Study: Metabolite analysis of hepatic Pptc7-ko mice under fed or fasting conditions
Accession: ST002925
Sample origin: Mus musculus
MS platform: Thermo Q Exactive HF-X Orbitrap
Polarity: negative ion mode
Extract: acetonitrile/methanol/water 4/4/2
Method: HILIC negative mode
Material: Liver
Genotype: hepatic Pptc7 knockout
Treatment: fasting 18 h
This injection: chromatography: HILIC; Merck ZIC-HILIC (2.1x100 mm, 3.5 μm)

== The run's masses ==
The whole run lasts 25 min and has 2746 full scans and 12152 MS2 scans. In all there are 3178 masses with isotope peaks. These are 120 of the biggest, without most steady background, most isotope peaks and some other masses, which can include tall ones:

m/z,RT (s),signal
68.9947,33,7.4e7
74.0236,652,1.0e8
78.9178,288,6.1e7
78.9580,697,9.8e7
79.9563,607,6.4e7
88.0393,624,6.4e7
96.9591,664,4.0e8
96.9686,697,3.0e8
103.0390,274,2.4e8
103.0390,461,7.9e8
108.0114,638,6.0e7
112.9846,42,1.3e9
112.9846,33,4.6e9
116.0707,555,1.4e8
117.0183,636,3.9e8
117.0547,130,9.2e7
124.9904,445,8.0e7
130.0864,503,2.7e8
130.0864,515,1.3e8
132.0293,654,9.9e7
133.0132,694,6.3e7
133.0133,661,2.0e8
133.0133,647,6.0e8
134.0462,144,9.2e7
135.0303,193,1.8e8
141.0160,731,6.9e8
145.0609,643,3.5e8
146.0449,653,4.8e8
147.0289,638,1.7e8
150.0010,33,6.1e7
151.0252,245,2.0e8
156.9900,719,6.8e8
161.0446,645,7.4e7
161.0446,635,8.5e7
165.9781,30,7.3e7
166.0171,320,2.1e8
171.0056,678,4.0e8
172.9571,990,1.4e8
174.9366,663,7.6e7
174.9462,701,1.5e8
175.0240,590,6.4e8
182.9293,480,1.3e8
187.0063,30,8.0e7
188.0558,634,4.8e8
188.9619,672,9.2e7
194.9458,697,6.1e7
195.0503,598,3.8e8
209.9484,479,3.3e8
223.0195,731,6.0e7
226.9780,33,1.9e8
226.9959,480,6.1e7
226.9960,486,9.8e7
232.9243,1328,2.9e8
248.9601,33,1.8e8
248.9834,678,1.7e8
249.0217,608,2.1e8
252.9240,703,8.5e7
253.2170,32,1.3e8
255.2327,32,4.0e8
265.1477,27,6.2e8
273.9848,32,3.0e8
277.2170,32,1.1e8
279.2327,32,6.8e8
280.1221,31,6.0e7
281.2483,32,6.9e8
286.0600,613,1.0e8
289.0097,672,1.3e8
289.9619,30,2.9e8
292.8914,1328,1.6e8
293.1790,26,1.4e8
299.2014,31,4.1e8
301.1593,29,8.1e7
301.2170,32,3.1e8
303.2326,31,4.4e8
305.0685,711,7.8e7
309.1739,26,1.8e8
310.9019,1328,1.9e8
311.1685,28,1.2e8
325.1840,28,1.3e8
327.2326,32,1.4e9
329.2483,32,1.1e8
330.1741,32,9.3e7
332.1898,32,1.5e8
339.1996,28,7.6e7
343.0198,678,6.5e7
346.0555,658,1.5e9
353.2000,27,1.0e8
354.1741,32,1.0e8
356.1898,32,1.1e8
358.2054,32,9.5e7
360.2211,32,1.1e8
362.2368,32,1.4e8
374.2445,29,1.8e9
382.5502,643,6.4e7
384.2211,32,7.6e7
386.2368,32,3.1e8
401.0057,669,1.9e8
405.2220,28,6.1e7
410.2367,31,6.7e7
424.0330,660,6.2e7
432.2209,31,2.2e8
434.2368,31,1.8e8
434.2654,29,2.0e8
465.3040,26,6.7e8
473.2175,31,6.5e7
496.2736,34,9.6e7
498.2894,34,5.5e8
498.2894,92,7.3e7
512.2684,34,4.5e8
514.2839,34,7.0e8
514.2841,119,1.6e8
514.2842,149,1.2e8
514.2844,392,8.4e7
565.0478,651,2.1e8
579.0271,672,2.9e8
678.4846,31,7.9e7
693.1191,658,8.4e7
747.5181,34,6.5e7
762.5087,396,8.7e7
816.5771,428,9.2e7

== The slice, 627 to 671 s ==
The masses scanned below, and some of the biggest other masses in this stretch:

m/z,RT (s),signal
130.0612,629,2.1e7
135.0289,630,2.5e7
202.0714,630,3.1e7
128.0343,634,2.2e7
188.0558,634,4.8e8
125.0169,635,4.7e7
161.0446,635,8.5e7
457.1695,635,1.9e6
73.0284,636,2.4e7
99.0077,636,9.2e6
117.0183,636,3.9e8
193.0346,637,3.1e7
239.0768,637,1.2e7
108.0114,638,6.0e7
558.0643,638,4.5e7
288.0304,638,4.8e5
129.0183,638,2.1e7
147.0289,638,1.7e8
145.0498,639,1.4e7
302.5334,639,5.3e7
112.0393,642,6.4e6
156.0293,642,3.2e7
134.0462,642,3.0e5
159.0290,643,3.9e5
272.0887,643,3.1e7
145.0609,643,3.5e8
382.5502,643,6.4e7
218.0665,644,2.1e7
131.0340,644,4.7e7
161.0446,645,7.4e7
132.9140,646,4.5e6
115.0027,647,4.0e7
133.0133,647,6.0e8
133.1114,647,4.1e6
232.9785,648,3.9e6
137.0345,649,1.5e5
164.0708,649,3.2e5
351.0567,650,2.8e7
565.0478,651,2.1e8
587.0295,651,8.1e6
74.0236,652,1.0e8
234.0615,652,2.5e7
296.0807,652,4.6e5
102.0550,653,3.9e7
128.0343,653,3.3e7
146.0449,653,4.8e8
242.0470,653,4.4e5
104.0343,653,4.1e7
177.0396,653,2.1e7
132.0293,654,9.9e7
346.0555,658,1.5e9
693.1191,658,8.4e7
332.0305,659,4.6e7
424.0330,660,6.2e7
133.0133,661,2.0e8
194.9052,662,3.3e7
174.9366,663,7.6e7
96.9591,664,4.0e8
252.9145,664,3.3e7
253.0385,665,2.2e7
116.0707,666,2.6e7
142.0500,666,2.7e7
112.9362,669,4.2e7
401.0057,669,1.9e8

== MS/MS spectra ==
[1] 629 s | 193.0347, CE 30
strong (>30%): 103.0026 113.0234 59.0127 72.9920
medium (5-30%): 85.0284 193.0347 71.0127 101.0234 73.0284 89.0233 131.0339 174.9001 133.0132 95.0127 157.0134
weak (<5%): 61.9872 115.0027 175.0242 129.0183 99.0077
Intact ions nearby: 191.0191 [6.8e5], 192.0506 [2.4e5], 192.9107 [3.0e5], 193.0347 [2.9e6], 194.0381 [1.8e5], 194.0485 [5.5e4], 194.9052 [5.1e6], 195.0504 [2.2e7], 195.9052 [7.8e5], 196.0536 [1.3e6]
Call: Composition C6H9O7-; not identified further. Estimated probability 1.00.
Assigned peaks:
193.0347 = precursor
157.0134 = C6H5O5- (2 H2O lost)
133.0132 = C4H5O5- (C2H4O2 lost)
131.0339 = C5H7O4- (CH2O3 lost)
113.0234 = C5H5O3- (CH4O4 lost)
103.0026 = C3H3O4- (C3H6O3 lost)
101.0234 = C4H5O3- (C2H4O4 lost)
95.0127 = C5H3O2-
89.0233 = C3H5O3- (C3H4O4 lost)
85.0284 = C4H5O2- (C2H4O5 lost)
73.0284 = C3H5O2- (C3H4O5 lost)
72.9920 = C2HO3- (C4H8O4 lost)
71.0127 = C3H3O2- (C3H6O5 lost)
59.0127 = C2H3O2- (C4H6O5 lost)

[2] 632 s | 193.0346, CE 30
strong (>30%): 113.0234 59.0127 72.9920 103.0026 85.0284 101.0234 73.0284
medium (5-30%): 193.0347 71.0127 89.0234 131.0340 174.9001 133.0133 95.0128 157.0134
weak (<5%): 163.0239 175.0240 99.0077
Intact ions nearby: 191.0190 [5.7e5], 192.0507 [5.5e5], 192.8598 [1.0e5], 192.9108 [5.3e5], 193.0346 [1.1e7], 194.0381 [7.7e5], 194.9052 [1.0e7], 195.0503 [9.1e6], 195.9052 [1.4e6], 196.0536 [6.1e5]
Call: Tentatively 2,3,4,5-tetrahydroxy-6-oxohexanoic acid, O=CC(O)C(O)C(O)C(O)C(=O)O or a related isomer (C6H10O7, [M-H]-). Estimated probability 0.63. Likely class: Organooxygen compounds.
Assigned peaks:
193.0347 = precursor
175.0240 = C6H7O6- (H2O lost)
163.0239 = C5H7O6- (CH2O lost)
157.0134 = C6H5O5- (2 H2O lost)
133.0133 = C4H5O5- (C2H4O2 lost)
131.0340 = C5H7O4- (CH2O3 lost)
113.0234 = C5H5O3- (CH4O4 lost)
103.0026 = C3H3O4- (C3H6O3 lost)
101.0234 = C4H5O3- (C2H4O4 lost)
95.0128 = C5H3O2-
89.0234 = C3H5O3- (C3H4O4 lost)
85.0284 = C4H5O2- (C2H4O5 lost)
73.0284 = C3H5O2- (C3H4O5 lost)
72.9920 = C2HO3- (C4H8O4 lost)
71.0127 = C3H3O2- (C3H6O5 lost)
59.0127 = C2H3O2- (C4H6O5 lost)

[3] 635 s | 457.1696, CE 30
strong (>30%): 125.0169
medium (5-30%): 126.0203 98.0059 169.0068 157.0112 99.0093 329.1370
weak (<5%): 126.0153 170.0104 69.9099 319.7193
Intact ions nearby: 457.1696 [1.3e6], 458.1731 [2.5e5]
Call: [2M-H]- of C9H15N3O2S; best candidate, uncertain: Ergothioneine, C[N+](C)(C)C(Cc1cnc([S-])[nH]1)C(=O)O. This ion alone may not settle the call. Estimated probability 0.55.
Assigned peaks:
329.1370 = C12H21N6O3S- (C6H8OS lost)
169.0068 = C6H5N2O2S-
125.0169 = C5H5N2S-
98.0059 = C4H4NS-

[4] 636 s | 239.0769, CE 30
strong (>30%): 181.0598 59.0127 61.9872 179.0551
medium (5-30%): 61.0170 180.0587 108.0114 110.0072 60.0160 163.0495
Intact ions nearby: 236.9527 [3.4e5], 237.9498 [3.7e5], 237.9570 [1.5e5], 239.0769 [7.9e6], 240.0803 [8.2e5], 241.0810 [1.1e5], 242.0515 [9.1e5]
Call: Composition C8H15O8-; not identified further. Much of the strong signal is not assigned to this ion.

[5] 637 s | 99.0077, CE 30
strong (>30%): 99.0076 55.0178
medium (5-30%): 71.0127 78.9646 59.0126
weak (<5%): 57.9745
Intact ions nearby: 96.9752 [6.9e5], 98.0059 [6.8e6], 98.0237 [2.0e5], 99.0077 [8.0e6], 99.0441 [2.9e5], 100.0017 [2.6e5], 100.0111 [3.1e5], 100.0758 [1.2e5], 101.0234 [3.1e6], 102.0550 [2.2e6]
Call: Ion C4H3O3-, likely [M-H]- of C4H4O3; structure open. Estimated probability 0.80.
Possible structures for C4H4O3 [M-H]- (probability):
Succinic anhydride, O=C1CCC(=O)O1, p=0.17
not listed, p=0.83
Assigned peaks:
99.0076 = precursor
71.0127 = C3H3O2- (CO lost)
55.0178 = C3H3O- (CO2 lost)

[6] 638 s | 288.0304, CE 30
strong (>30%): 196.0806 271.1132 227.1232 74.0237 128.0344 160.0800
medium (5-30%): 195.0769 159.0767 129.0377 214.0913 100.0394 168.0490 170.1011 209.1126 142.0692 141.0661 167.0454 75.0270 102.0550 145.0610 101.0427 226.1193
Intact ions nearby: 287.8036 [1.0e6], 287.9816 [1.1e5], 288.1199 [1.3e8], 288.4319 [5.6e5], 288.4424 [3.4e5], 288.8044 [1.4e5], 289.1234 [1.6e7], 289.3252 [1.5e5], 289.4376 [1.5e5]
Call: No formula scored well. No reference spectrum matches. The spectrum may be mixed.

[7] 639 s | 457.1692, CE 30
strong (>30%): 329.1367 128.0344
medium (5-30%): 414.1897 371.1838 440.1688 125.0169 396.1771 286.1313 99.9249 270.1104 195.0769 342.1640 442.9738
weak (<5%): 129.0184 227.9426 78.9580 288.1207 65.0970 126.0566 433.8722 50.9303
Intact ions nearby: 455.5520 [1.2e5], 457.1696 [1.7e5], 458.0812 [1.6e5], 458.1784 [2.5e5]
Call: [2M-H]- of C9H15N3O2S; best candidate, uncertain: Ergothioneine, C[N+](C)(C)C(Cc1cnc([S-])[nH]1)C(=O)O. This ion alone may not settle the call. Estimated probability 0.56.
Assigned peaks:
371.1838 = C15H27N6O3S- (C3H2OS lost)
329.1367 = C12H21N6O3S- (C6H8OS lost)
286.1313 = C11H20N5O2S- (C7H9NO2S lost)
195.0769 = C9H11N2O3-
129.0184 = C5H5O4-
128.0344 = C5H6NO3-
125.0169 = C5H5N2S-

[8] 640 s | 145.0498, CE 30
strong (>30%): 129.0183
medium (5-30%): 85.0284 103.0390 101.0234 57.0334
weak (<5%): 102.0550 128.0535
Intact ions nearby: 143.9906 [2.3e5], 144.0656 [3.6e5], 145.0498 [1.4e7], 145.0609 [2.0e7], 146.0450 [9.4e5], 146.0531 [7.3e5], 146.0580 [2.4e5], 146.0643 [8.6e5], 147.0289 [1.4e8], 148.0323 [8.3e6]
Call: Ion formula probably C6H9O4-. Estimated probability 0.85. The spectrum may be mixed.
Assigned peaks:
129.0183 = C5H5O4- (CH4 lost)
103.0390 = C4H7O3- (C2H2O lost)
101.0234 = C4H5O3- (C2H4O lost)
85.0284 = C4H5O2- (C2H4O2 lost)
57.0334 = C3H5O- (C3H4O3 lost)

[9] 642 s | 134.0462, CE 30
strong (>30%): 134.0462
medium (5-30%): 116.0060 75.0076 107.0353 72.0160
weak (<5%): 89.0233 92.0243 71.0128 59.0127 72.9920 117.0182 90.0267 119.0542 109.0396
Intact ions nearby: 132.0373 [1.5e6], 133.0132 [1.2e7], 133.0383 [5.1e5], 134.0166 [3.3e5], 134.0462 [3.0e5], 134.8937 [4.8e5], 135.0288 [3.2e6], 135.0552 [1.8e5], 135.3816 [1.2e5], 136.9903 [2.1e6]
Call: Ion formula probably C5H4N5-. The spectrum may be mixed.

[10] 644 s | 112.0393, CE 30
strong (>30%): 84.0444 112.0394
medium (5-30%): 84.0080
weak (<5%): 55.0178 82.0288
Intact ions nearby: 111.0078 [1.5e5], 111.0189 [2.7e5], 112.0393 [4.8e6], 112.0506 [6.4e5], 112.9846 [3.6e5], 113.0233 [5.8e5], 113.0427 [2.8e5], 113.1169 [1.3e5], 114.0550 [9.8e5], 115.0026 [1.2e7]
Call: Ion C5H6NO2-, likely [M-H]- of C5H7NO2; structure open. Estimated probability 0.83.
Assigned peaks:
112.0394 = precursor
84.0444 = C4H6NO- (CO lost)
84.0080 = C3H2NO2- (C2H4 lost)
82.0288 = C4H4NO- (CH2O lost)
55.0178 = C3H3O- (C2H3NO lost)

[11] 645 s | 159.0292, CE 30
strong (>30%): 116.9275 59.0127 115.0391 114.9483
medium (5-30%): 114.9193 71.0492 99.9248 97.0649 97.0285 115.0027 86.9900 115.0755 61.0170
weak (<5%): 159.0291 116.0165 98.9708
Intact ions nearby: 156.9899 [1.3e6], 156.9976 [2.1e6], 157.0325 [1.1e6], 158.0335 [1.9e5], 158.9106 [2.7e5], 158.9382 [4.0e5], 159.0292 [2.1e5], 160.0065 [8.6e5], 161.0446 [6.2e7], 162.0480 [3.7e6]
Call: Composition C6H7O5-; not identified further. The spectrum may be mixed.

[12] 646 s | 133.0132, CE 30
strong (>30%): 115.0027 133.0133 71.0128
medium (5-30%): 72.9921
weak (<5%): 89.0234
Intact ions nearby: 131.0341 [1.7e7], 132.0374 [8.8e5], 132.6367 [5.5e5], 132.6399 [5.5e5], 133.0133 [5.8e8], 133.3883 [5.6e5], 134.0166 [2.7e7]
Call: [M-H]- of C4H6O5; probably Malic acid, O=C(O)CC(O)C(=O)O or a near isomer. Estimated probability 0.82.
Possible structures for C4H6O5 [M-H]- (probability):
Malic acid, O=C(O)CC(O)C(=O)O, p=0.36
2,3-dihydroxy-4-oxobutanoic acid, O=CC(O)C(O)C(=O)O, p=0.09
2,4,4-trihydroxybut-3-enoic acid, O=C(O)C(O)C=C(O)O, p=0.08
3,4,4-trihydroxybut-2-enoic acid, O=C(O)C=C(O)C(O)O, p=0.04
not listed, p=0.43
Assigned peaks:
133.0133 = precursor
115.0027 = C4H3O4- (H2O lost)
89.0234 = C3H5O3- (CO2 lost)
72.9921 = C2HO3- (C2H4O2 lost)
71.0128 = C3H3O2- (CH2O3 lost)

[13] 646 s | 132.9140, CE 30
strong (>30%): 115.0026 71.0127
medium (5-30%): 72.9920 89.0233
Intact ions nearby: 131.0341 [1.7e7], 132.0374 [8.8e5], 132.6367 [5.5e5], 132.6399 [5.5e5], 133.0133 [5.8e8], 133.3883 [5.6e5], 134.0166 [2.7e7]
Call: No formula scored well. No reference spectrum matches. The spectrum may be mixed.

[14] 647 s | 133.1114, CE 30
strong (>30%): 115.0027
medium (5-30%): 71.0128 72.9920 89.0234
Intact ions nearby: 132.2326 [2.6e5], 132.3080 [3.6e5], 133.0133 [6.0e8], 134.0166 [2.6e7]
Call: No formula scored well. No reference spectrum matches. The spectrum may be mixed.

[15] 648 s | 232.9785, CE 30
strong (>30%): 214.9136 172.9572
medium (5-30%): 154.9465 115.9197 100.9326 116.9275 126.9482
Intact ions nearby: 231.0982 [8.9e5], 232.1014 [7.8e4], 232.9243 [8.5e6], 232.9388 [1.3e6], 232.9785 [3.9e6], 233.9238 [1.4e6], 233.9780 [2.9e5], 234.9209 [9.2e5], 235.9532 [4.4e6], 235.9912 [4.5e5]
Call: Reads as inorganic or metal-containing ion. Estimated probability 0.80. The spectrum may be mixed.

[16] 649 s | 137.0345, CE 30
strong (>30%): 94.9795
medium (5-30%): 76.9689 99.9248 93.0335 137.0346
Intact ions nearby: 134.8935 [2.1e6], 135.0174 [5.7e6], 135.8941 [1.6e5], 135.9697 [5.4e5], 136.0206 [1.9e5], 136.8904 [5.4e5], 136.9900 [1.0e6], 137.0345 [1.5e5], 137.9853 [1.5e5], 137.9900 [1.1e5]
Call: Reads as inorganic or metal-containing ion. This scan alone may not settle the call. Estimated probability 0.78. The spectrum may be mixed.

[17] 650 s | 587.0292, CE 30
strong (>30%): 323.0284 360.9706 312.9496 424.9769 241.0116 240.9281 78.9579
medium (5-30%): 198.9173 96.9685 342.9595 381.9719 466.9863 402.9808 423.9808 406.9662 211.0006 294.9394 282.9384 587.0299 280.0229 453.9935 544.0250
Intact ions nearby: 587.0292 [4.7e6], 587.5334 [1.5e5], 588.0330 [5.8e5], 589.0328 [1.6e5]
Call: [M+Na-2H]- of C15H24N2O17P2; probably Uridine diphosphate glucose, O=c1nc(O)ccn1C1OC(COP(=O)(O)OP(=O)(O)OC2OC(CO)C(O)C(O)C2O)C(O)C1O or a near isomer. This ion alone may not settle the call. Estimated probability 0.83.
Assigned peaks:
587.0299 = precursor
381.9719 = C10H10NO11P2-
96.9685 = H2O4P-
78.9579 = O3P-

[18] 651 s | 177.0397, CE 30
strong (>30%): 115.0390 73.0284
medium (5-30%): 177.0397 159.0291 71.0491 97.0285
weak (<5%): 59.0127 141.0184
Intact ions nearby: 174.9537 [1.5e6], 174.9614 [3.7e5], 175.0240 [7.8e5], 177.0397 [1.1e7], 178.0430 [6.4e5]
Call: Composition C6H9O6-; not identified further. Estimated probability 1.00.
Assigned peaks:
177.0397 = precursor
159.0291 = C6H7O5- (H2O lost)
115.0390 = C5H7O3- (CH2O3 lost)
97.0285 = C5H5O2- (CH4O4 lost)
73.0284 = C3H5O2- (C3H4O4 lost)
71.0491 = C4H7O- (C2H2O5 lost)
59.0127 = C2H3O2- (C4H6O4 lost)

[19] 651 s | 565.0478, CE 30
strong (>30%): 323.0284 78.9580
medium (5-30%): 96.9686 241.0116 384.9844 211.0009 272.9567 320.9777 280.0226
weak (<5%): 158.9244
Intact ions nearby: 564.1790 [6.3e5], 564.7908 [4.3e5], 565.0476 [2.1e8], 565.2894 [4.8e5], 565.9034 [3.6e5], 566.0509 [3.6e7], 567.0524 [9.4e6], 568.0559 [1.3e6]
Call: Appears at about the same time as scan 17, and the two masses fit one molecule, C15H24N2O17P2, as [M+Na-2H]- there and [M-H]- here. [M-H]-, C15H24N2O17P2, O=c1ccn(C2OC(COP(=O)(O)OP(=O)(O)OC3OC(CO)C(O)C(O)C3O)C(O)C2O)c(=O)[nH]1, Uridine diphosphate glucose [level 2] Stereochemistry is not determined. Compound class: Nucleosides, nucleotides, and analogues / Pyrimidine nucleotides.
Assigned peaks:
384.9844 = C14H11O9P2-
323.0284 = C7H17O10P2-
211.0009 = C5H8O7P-
96.9686 = H2O4P-
78.9580 = O3P-

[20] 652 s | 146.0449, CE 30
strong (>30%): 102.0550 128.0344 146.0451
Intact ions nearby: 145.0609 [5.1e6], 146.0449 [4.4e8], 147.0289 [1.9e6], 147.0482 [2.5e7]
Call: Likely glutamic acid, NC(CCC(=O)O)C(=O)O (C5H9NO4, [M-H]-). This scan alone may not settle the call. Estimated probability 0.87.
Possible structures for C5H9NO4 [M-H]- (probability):
glutamic acid, NC(CCC(=O)O)C(=O)O, p=0.87
not listed, p=0.13
Assigned peaks:
146.0451 = precursor
128.0344 = C5H6NO3- (H2O lost)
102.0550 = C4H8NO2- (CO2 lost)

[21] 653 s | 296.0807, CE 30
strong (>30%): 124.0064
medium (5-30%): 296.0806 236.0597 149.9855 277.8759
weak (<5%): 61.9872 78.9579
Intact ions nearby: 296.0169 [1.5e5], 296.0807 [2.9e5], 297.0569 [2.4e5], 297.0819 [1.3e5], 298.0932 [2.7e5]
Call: No formula scored well. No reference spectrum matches.

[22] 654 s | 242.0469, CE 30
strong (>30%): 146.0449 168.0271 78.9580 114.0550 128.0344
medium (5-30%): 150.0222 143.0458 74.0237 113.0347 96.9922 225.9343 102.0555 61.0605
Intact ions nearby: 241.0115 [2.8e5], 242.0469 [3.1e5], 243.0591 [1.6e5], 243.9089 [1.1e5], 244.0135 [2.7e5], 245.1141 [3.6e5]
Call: No formula scored well. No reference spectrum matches.

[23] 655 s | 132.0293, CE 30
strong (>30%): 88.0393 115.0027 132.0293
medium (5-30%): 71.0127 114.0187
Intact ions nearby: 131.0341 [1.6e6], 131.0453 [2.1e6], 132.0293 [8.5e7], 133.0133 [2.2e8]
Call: Tentatively Aspartic acid, NC(CC(=O)O)C(=O)O or a related isomer (C4H7NO4, [M-H]-). Estimated probability 0.58.
Possible structures for C4H7NO4 [M-H]- (probability):
Aspartic acid, NC(CC(=O)O)C(=O)O, p=0.47
4-amino-2-hydroxy-4-oxobutanoic acid, NC(=O)CC(O)C(=O)O, p=0.09
not listed, p=0.44
Assigned peaks:
132.0293 = precursor
115.0027 = C4H3O4- (NH3 lost)
114.0187 = C4H4NO3- (H2O lost)
88.0393 = C3H6NO2- (CO2 lost)
71.0127 = C3H3O2- (CH3NO2 lost)

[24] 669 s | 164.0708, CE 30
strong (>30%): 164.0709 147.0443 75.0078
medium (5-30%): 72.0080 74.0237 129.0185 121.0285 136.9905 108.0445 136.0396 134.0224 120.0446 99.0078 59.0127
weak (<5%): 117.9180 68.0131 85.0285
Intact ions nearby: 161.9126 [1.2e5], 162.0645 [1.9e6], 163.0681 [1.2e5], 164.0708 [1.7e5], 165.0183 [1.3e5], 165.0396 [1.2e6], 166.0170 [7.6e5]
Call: Ion C9H10NO2-, likely [M-H]- of C9H11NO2; structure open. Estimated probability 0.88.
Possible structures for C9H11NO2 [M-H]- (probability):
Phenylalanine, NC(Cc1ccccc1)C(=O)O, p=0.23
not listed, p=0.77
Assigned peaks:
164.0709 = precursor
147.0443 = C9H7O2- (NH3 lost)
136.0396 = C7H6NO2- (C2H4 lost)
121.0285 = C7H5O2- (C2H5N lost)
120.0446 = C7H6NO- (C2H4O lost)
108.0445 = C6H6NO- (C3H4O lost)
74.0237 = C2H4NO2- (C7H6 lost)
72.0080 = C2H2NO2- (C7H8 lost)
59.0127 = C2H3O2- (C7H7N lost)

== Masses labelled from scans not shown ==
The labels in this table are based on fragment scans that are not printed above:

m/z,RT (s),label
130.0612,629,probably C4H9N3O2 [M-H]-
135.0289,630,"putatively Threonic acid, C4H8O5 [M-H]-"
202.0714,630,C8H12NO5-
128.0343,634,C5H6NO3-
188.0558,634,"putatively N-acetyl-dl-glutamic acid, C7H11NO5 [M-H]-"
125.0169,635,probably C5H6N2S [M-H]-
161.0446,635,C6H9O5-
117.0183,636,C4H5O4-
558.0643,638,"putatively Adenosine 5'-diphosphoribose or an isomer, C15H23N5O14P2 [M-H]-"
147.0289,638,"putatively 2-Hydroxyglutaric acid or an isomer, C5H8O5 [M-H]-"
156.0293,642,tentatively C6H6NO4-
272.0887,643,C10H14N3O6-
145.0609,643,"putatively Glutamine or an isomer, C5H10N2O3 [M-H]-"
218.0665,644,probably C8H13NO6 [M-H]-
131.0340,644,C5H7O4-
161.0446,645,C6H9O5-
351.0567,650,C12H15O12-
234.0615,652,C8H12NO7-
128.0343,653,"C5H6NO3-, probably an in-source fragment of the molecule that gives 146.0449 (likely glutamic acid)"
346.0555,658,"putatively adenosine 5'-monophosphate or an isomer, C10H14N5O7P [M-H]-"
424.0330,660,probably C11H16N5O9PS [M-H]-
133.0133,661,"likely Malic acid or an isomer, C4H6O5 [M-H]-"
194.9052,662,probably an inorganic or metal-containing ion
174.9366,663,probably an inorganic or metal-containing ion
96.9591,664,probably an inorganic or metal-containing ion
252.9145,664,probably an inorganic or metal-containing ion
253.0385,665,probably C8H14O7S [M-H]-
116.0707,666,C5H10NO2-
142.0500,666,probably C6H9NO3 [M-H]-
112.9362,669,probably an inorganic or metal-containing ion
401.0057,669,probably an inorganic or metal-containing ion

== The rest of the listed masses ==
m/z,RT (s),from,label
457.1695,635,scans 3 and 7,"tentatively Ergothioneine, C9H15N3O2S [2M-H]-"
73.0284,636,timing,"probably an in-source fragment of the molecule that gives 193.0346 (tentatively 2,3,4,5-tetrahydroxy-6-oxohexanoic acid or an isomer)"
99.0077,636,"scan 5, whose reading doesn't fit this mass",unassigned
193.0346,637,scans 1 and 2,"tentatively 2,3,4,5-tetrahydroxy-6-oxohexanoic acid or an isomer, C6H10O7 [M-H]-"
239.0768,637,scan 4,probably C8H15O8- (the spectrum may be mixed)
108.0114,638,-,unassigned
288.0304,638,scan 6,unassigned
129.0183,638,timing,probably [M-H-H2O]- of the molecule that gives 147.0289 (putatively 2-Hydroxyglutaric acid or an isomer)
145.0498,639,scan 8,tentatively C6H9O4- (the spectrum may be mixed)
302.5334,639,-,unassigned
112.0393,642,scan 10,probably C5H7NO2 [M-H]-
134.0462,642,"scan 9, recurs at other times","tentatively C5H4N5- (the spectrum may be mixed) (perhaps background, or a peak's tail)"
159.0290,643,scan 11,probably C6H7O5- (the spectrum may be mixed)
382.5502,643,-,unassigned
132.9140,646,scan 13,unassigned
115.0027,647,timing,probably [M-H-H2O]- of the molecule that gives 133.0133 (likely Malic acid or an isomer)
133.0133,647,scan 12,"likely Malic acid or an isomer, C4H6O5 [M-H]-"
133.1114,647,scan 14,unassigned
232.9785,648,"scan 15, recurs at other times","probably an inorganic or metal-containing ion (perhaps background, or a peak's tail)"
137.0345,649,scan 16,probably an inorganic or metal-containing ion
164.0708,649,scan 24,probably C9H11NO2 [M-H]-
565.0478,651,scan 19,"putatively Uridine diphosphate glucose or an isomer, C15H24N2O17P2 [M-H]-"
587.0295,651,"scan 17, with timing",probably [M+Na-2H]- of the molecule that gives 565.0478 (putatively Uridine diphosphate glucose or an isomer)
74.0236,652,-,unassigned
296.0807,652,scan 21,unassigned
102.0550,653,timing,probably an in-source fragment of the molecule that gives 146.0449 (likely glutamic acid)
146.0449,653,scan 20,"likely glutamic acid, C5H9NO4 [M-H]-"
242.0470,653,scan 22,unassigned
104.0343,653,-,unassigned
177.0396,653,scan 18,C6H9O6-
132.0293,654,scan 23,"tentatively Aspartic acid or an isomer, C4H7NO4 [M-H]-"
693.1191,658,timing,probably [2M-H]- of the molecule that gives 346.0555 (putatively adenosine 5'-monophosphate or an isomer)
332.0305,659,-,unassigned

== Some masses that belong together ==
- At 637 s, 2 masses probably come from one molecule, tentatively 2,3,4,5-tetrahydroxy-6-oxohexanoic acid or an isomer (C6H10O7): 193.0346 [M-H]- and 73.0284 fragment.
- At 638 s, 2 masses probably come from one molecule, putatively 2-Hydroxyglutaric acid or an isomer (C5H8O5): 147.0289 [M-H]- and 129.0183 [M-H-H2O]-.
- At 647 s, 2 masses probably come from one molecule, likely Malic acid or an isomer (C4H6O5): 133.0133 [M-H]- and 115.0027 [M-H-H2O]-.
- At 651 s, 2 masses probably come from one molecule, putatively Uridine diphosphate glucose or an isomer (C15H24N2O17P2): 565.0478 [M-H]- and 587.0295 [M+Na-2H]-.
- At 653 s, 3 masses probably come from one molecule, likely glutamic acid (C5H9NO4): 146.0449 [M-H]-, 102.0550 fragment and 128.0343 fragment.
- At 658 s, 2 masses probably come from one molecule, putatively adenosine 5'-monophosphate or an isomer (C10H14N5O7P): 346.0555 [M-H]- and 693.1191 [2M-H]-.